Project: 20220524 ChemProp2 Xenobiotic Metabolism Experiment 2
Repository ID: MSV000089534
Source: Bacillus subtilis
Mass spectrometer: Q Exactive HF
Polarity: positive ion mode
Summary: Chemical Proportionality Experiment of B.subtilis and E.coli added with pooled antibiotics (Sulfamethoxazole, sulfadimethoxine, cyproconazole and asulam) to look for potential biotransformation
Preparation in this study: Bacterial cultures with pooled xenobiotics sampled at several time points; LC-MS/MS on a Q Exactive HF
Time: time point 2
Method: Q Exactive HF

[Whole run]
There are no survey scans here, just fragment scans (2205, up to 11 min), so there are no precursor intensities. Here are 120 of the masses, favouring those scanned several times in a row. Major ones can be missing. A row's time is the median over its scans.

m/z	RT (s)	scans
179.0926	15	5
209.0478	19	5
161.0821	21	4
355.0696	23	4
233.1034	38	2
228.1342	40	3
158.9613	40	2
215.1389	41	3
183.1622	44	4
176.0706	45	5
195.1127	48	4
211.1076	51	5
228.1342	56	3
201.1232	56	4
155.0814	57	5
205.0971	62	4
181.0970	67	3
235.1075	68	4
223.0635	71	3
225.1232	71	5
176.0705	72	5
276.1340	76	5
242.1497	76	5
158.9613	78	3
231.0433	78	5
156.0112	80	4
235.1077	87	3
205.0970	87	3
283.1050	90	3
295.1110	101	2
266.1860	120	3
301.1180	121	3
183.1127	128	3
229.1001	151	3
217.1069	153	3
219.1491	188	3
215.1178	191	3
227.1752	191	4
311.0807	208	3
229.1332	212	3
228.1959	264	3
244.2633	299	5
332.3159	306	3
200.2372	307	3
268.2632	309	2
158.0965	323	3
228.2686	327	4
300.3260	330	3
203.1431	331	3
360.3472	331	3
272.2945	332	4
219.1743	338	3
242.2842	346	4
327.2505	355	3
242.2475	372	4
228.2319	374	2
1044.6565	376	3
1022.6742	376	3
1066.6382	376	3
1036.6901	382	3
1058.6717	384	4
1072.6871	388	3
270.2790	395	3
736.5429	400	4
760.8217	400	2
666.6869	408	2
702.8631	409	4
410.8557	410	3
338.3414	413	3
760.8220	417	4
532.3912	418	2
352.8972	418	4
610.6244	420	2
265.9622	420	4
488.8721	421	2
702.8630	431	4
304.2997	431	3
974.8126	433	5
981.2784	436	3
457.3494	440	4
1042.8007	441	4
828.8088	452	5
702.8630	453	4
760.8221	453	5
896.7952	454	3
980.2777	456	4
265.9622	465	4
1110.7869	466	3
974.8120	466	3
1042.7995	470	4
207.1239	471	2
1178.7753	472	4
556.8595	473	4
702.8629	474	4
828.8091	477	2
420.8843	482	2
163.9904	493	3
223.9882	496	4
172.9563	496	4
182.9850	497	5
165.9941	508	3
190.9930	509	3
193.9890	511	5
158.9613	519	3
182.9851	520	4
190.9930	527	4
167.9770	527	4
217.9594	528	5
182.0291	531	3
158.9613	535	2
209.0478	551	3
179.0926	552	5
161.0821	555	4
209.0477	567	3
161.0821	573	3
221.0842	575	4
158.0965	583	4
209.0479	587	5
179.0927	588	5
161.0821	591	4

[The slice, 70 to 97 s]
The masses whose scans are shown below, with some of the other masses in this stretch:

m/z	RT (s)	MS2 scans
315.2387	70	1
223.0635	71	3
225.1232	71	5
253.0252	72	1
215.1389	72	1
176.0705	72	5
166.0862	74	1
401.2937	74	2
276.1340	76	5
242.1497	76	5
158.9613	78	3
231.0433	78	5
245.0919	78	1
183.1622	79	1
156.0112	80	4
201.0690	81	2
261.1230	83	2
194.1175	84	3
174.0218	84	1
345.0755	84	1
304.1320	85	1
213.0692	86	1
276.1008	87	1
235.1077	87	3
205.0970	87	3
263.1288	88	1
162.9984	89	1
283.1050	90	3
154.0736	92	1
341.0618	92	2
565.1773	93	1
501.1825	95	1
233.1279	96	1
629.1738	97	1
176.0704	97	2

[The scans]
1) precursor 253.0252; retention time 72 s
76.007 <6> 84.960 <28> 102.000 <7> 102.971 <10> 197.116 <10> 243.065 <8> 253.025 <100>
Best structure, with high confidence: Asulam, COC(=O)NS(=O)(=O)c1ccc(N)cc1 (C8H10N2O4S, [M+Na]+). Estimated probability 0.90. Likely class: Benzene and substituted derivatives. Another ion of the same compound would help confirm this.
Fragment ions: 102.000 C3H4NOS+; 253.025 precursor

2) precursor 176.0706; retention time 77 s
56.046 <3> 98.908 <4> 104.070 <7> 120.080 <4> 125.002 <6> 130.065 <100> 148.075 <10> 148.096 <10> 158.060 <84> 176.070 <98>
C10H10NO2+; most likely C10H9NO2 as [M+H]+. No structure assigned. Estimated probability 0.95.
Fragment ions: 120.080 C8H10N+ loss of C2O2; 130.065 C9H8N+ loss of CH2O2; 148.075 C9H10NO+ loss of CO; 158.060 C10H8NO+ loss of H2O; 176.070 precursor

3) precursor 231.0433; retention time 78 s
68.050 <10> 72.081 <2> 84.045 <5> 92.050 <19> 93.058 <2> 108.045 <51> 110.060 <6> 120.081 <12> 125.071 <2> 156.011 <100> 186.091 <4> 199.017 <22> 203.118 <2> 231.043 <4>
Best structure, with high confidence: Asulam, COC(=O)NS(=O)(=O)c1ccc(N)cc1 (C8H10N2O4S, [M+H]+). Estimated probability 0.97. Likely class: Benzene and substituted derivatives.
Ranked candidates for C8H10N2O4S [M+H]+: Asulam, COC(=O)NS(=O)(=O)c1ccc(N)cc1, p=0.97; none of these, p=0.03
Fragment ions: 68.050 C4H6N+; 84.045 C4H6NO+; 92.050 C6H6N+ from *c1ccc(N)cc1; 108.045 C6H6NO+; 110.060 C6H8NO+; 120.081 C8H10N+; 156.011 C6H6NO2S+ from *S(=O)(=O)c1ccc(N)cc1; 199.017 C7H7N2O3S+ loss of CH4O; 231.043 precursor

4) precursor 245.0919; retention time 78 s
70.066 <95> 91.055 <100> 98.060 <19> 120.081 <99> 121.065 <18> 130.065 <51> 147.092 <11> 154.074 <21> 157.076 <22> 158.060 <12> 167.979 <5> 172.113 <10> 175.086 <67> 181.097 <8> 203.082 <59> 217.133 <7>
Composition C13H13N2O3+; not identified further. May be an in-source fragment. Estimated probability 0.99.
Fragment ions: 70.066 C4H8N+; 91.055 C7H7+; 98.060 C5H8NO+; 120.081 C8H10N+; 121.065 C8H9O+; 130.065 C9H8N+; 147.092 C9H11N2+ loss of C4H2O3; 154.074 C7H10N2O2+•; 157.076 C10H9N2+ loss of C3H4O3; 158.060 C10H8NO+ loss of C3H5NO2; 175.086 C10H11N2O+ loss of C3H2O2; 203.082 C11H11N2O2+ loss of C2H2O

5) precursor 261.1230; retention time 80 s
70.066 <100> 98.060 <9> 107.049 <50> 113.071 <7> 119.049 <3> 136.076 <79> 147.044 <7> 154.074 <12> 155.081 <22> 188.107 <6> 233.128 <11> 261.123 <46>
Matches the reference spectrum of cyclo(tyrosyl-prolyl). Formula C14H16N2O3, ion [M+H]+, structure O=C1C(Cc2ccc(O)cc2)N=C(O)C2CCCN12. Class: Organic acids and derivatives > Carboxylic acids and derivatives.
Fragment ions: 70.066 C4H8N+ pyrrolinium (proline/pyrrolidine immonium); 98.060 C5H8NO+; 107.049 C7H7O+ hydroxybenzyl; 113.071 C5H9N2O+; 119.049 C8H7O+; 136.076 C8H10NO+ tyrosine immonium; 147.044 C9H7O2+; 154.074 C7H10N2O2+•; 155.081 C7H11N2O2+ from *C1N=C(O)C2CCCN2C1=O; 188.107 C12H14NO+ loss of C2H3NO2; 233.128 C13H17N2O2+ loss of CO; 261.123 precursor

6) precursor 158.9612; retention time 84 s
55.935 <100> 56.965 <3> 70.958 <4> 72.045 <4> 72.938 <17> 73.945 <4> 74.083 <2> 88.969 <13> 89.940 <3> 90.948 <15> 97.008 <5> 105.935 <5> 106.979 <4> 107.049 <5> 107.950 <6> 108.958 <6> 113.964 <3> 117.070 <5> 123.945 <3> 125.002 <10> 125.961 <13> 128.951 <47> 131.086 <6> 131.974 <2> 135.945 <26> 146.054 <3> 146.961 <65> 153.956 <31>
Likely inorganic or metal-containing ion. Estimated probability 0.80.

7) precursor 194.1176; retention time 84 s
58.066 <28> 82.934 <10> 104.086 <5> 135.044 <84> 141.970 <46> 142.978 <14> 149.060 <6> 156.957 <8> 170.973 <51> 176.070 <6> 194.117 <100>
Composition C11H16NO2+; not identified further. This scan alone may not settle the call.

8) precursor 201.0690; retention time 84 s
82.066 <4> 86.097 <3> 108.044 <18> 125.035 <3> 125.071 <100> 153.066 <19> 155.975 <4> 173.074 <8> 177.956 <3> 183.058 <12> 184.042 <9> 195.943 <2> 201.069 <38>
Composition C8H13N2O2S+; not identified further. Estimated probability 0.99.
Fragment ions: 108.044 C6H6NO+ loss of C2H7NOS; 125.071 C6H9N2O+ loss of C2H4OS; 153.066 C7H9N2O2+ loss of CH4S; 173.074 C7H13N2OS+ loss of CO; 183.058 C8H11N2OS+ loss of H2O; 184.042 C8H10NO2S+ loss of NH3; 201.069 precursor

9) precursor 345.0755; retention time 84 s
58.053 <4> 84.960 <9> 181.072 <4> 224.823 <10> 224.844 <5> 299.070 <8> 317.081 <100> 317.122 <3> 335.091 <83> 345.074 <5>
Tentative composition C21H13O5+. Estimated probability 0.72.
Fragment ions: 299.070 C20H11O3+ loss of CH2O2; 317.081 C20H13O4+ loss of CO; 345.074 precursor

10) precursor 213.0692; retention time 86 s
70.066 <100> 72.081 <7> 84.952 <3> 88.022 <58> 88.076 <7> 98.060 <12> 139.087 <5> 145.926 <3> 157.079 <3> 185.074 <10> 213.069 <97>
C9H13N2O2S+; most likely C9H12N2O2S as [M+H]+. No structure assigned. Estimated probability 0.92. Likely class: Carboxylic acids and derivatives.
Ranked candidates: 5-thia-1,7-diazatricyclo[7.3.0.03,7]dodecane-2,8-dione, O=C1C2CSCN2C(=O)C2CCCN12 as [M+H]+, p=0.45; C=CCC1N=C(O)C2CSCN2C1=O as [M+H]+ (in silico), p=0.04; O=C(O)C1CCCN1C(=O)C1CSCN1 as [M+H-H2O]+, p=0.04; none of these, p=0.47
Fragment ions: 70.066 C4H8N+; 72.081 C4H10N+; 88.022 C3H6NS+; 88.076 C4H10NO+; 98.060 C5H8NO+; 139.087 C7H11N2O+ loss of C2H2OS; 185.074 C8H13N2OS+ loss of CO; 213.069 precursor

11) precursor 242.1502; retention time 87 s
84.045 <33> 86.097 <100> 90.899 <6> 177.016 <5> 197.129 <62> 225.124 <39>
[M+H]+ of C11H19N3O3; a weak lead is CC(C)CC1NC(=O)C(CCC(N)=O)NC1=O or something close to it. Estimated probability 0.62. Likely class: Carboxylic acids and derivatives.
Fragment ions: 84.045 C4H6NO+; 86.097 C5H12N+; 197.129 C10H17N2O2+ loss of CH3NO; 225.124 C11H17N2O3+ loss of NH3

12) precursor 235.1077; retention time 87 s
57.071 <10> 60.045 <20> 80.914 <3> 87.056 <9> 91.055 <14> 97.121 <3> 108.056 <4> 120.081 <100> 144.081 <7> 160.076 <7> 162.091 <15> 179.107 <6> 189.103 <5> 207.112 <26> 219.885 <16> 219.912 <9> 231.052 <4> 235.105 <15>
[M+H]+ of C12H14N2O3; a weak lead is CYCLO(-PHE-SER), O=C1NC(Cc2ccccc2)C(=O)NC1CO or something close to it. Estimated probability 0.60. Likely class: Carboxylic acids and derivatives.
Fragment ions: 57.071 C4H9+; 60.045 C2H6NO+; 87.056 C3H7N2O+; 91.055 C7H7+; 120.081 C8H10N+; 144.081 C10H10N+ loss of C2H5NO3; 160.076 C10H10NO+ loss of C2H5NO2; 162.091 C10H12NO+ loss of C2H3NO2; 179.107 C11H15O2+ loss of CN2O; 189.103 C11H13N2O+ loss of CH2O2; 207.112 C11H15N2O2+ loss of CO; 235.105 precursor

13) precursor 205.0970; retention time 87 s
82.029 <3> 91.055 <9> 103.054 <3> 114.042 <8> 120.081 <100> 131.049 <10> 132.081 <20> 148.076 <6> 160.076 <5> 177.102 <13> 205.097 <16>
[M+H]+ of C11H12N2O2; a weak lead is O=C1CNC(=O)C(Cc2ccccc2)N1 or something close to it. Estimated probability 0.58. Likely class: Carboxylic acids and derivatives.
Fragment ions: 91.055 C7H7+; 120.081 C8H10N+ loss of C3H3NO2; 131.049 C9H7O+ loss of C2H6N2O; 132.081 C9H10N+ loss of C2H3NO2; 148.076 C9H10NO+ loss of C2H3NO; 160.076 C10H10NO+ loss of CH3NO; 177.102 C10H13N2O+ loss of CO; 205.097 precursor

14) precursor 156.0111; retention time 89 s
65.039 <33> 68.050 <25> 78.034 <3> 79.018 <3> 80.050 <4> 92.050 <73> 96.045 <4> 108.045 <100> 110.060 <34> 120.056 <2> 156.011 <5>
Composition C6H6NO2S+; not identified further. Estimated probability 1.00. Likely class: Benzene and substituted derivatives. May be an in-source fragment.
Fragment ions: 65.039 C5H5+ loss of CHNO2S; 68.050 C4H6N+ loss of C2O2S; 92.050 C6H6N+ loss of O2S; 108.045 C6H6NO+ loss of OS; 156.011 precursor

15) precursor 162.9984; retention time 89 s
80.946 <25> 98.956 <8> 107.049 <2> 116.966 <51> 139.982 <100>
Likely inorganic or metal-containing ion. Estimated probability 0.80.

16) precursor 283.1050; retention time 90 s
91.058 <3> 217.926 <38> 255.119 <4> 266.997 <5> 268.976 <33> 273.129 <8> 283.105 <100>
Composition C14H16N2NaO3+; not identified further. Another ion of the same compound would help confirm this.

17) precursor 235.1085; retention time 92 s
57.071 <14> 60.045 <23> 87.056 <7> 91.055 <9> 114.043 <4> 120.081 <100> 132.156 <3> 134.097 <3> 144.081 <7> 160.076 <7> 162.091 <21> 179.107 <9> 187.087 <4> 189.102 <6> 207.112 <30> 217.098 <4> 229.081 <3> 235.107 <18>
[M+H]+ of C12H14N2O3; a weak lead is CYCLO(-PHE-SER), O=C1NC(Cc2ccccc2)C(=O)NC1CO or something close to it. Estimated probability 0.61. Likely class: Carboxylic acids and derivatives.
Fragment ions: 57.071 C4H9+; 60.045 C2H6NO+; 87.056 C3H7N2O+; 91.055 C7H7+; 120.081 C8H10N+; 144.081 C10H10N+ loss of C2H5NO3; 160.076 C10H10NO+ loss of C2H5NO2; 162.091 C10H12NO+ loss of C2H3NO2; 179.107 C11H15O2+ loss of CN2O; 189.102 C11H13N2O+ loss of CH2O2; 207.112 C11H15N2O2+ loss of CO; 235.107 precursor

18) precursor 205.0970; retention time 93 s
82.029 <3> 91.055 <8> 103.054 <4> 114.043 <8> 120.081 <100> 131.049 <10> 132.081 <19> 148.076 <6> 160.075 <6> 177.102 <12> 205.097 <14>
Composition C11H13N2O2+; not identified further. Estimated probability 1.00. Likely class: Carboxylic acids and derivatives.
Fragment ions: 91.055 C7H7+; 120.081 C8H10N+ loss of C3H3NO2; 131.049 C9H7O+ loss of C2H6N2O; 132.081 C9H10N+ loss of C2H3NO2; 148.076 C9H10NO+ loss of C2H3NO; 160.075 C10H10NO+ loss of CH3NO; 177.102 C10H13N2O+ loss of CO; 205.097 precursor

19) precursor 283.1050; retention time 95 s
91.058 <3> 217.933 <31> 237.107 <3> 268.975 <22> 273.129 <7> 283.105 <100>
Composition C14H16N2NaO3+; not identified further. Another ion of the same compound would help confirm this.

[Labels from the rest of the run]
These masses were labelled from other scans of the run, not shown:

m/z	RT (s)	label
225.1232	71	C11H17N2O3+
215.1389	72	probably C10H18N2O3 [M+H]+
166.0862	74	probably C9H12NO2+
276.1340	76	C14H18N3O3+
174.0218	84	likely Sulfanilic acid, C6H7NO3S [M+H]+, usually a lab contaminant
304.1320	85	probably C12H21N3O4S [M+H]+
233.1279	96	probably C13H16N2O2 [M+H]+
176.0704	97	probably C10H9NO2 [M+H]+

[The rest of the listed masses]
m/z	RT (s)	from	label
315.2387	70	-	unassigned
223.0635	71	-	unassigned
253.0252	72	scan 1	likely Asulam, C8H10N2O4S [M+Na]+
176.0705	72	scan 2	probably C10H9NO2 [M+H]+
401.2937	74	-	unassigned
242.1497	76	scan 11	tentatively CC(C)CC1NC(=O)C(CCC(N)=O)NC1=O or an isomer, C11H19N3O3 [M+H]+
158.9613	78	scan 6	probably an inorganic or metal-containing ion
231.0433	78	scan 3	Asulam, C8H10N2O4S [M+H]+
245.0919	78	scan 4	C13H13N2O3+
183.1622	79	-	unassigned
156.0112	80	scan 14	C6H6NO2S+
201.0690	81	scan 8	C8H13N2O2S+
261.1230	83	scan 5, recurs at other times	putatively cyclo(tyrosyl-prolyl), C14H16N2O3 [M+H]+ (perhaps background, or a peak's tail)
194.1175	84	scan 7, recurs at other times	probably C11H16NO2+ (perhaps background, or a peak's tail)
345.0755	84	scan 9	tentatively C21H13O5+
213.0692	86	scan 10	probably C9H12N2O2S [M+H]+
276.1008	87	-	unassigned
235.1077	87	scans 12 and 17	tentatively CYCLO(-PHE-SER) or an isomer, C12H14N2O3 [M+H]+
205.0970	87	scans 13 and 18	tentatively O=C1CNC(=O)C(Cc2ccccc2)N1 or an isomer, C11H12N2O2 [M+H]+
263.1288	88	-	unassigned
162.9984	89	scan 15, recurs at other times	probably an inorganic or metal-containing ion (perhaps background, or a peak's tail)
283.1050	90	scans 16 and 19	probably C14H16N2NaO3+
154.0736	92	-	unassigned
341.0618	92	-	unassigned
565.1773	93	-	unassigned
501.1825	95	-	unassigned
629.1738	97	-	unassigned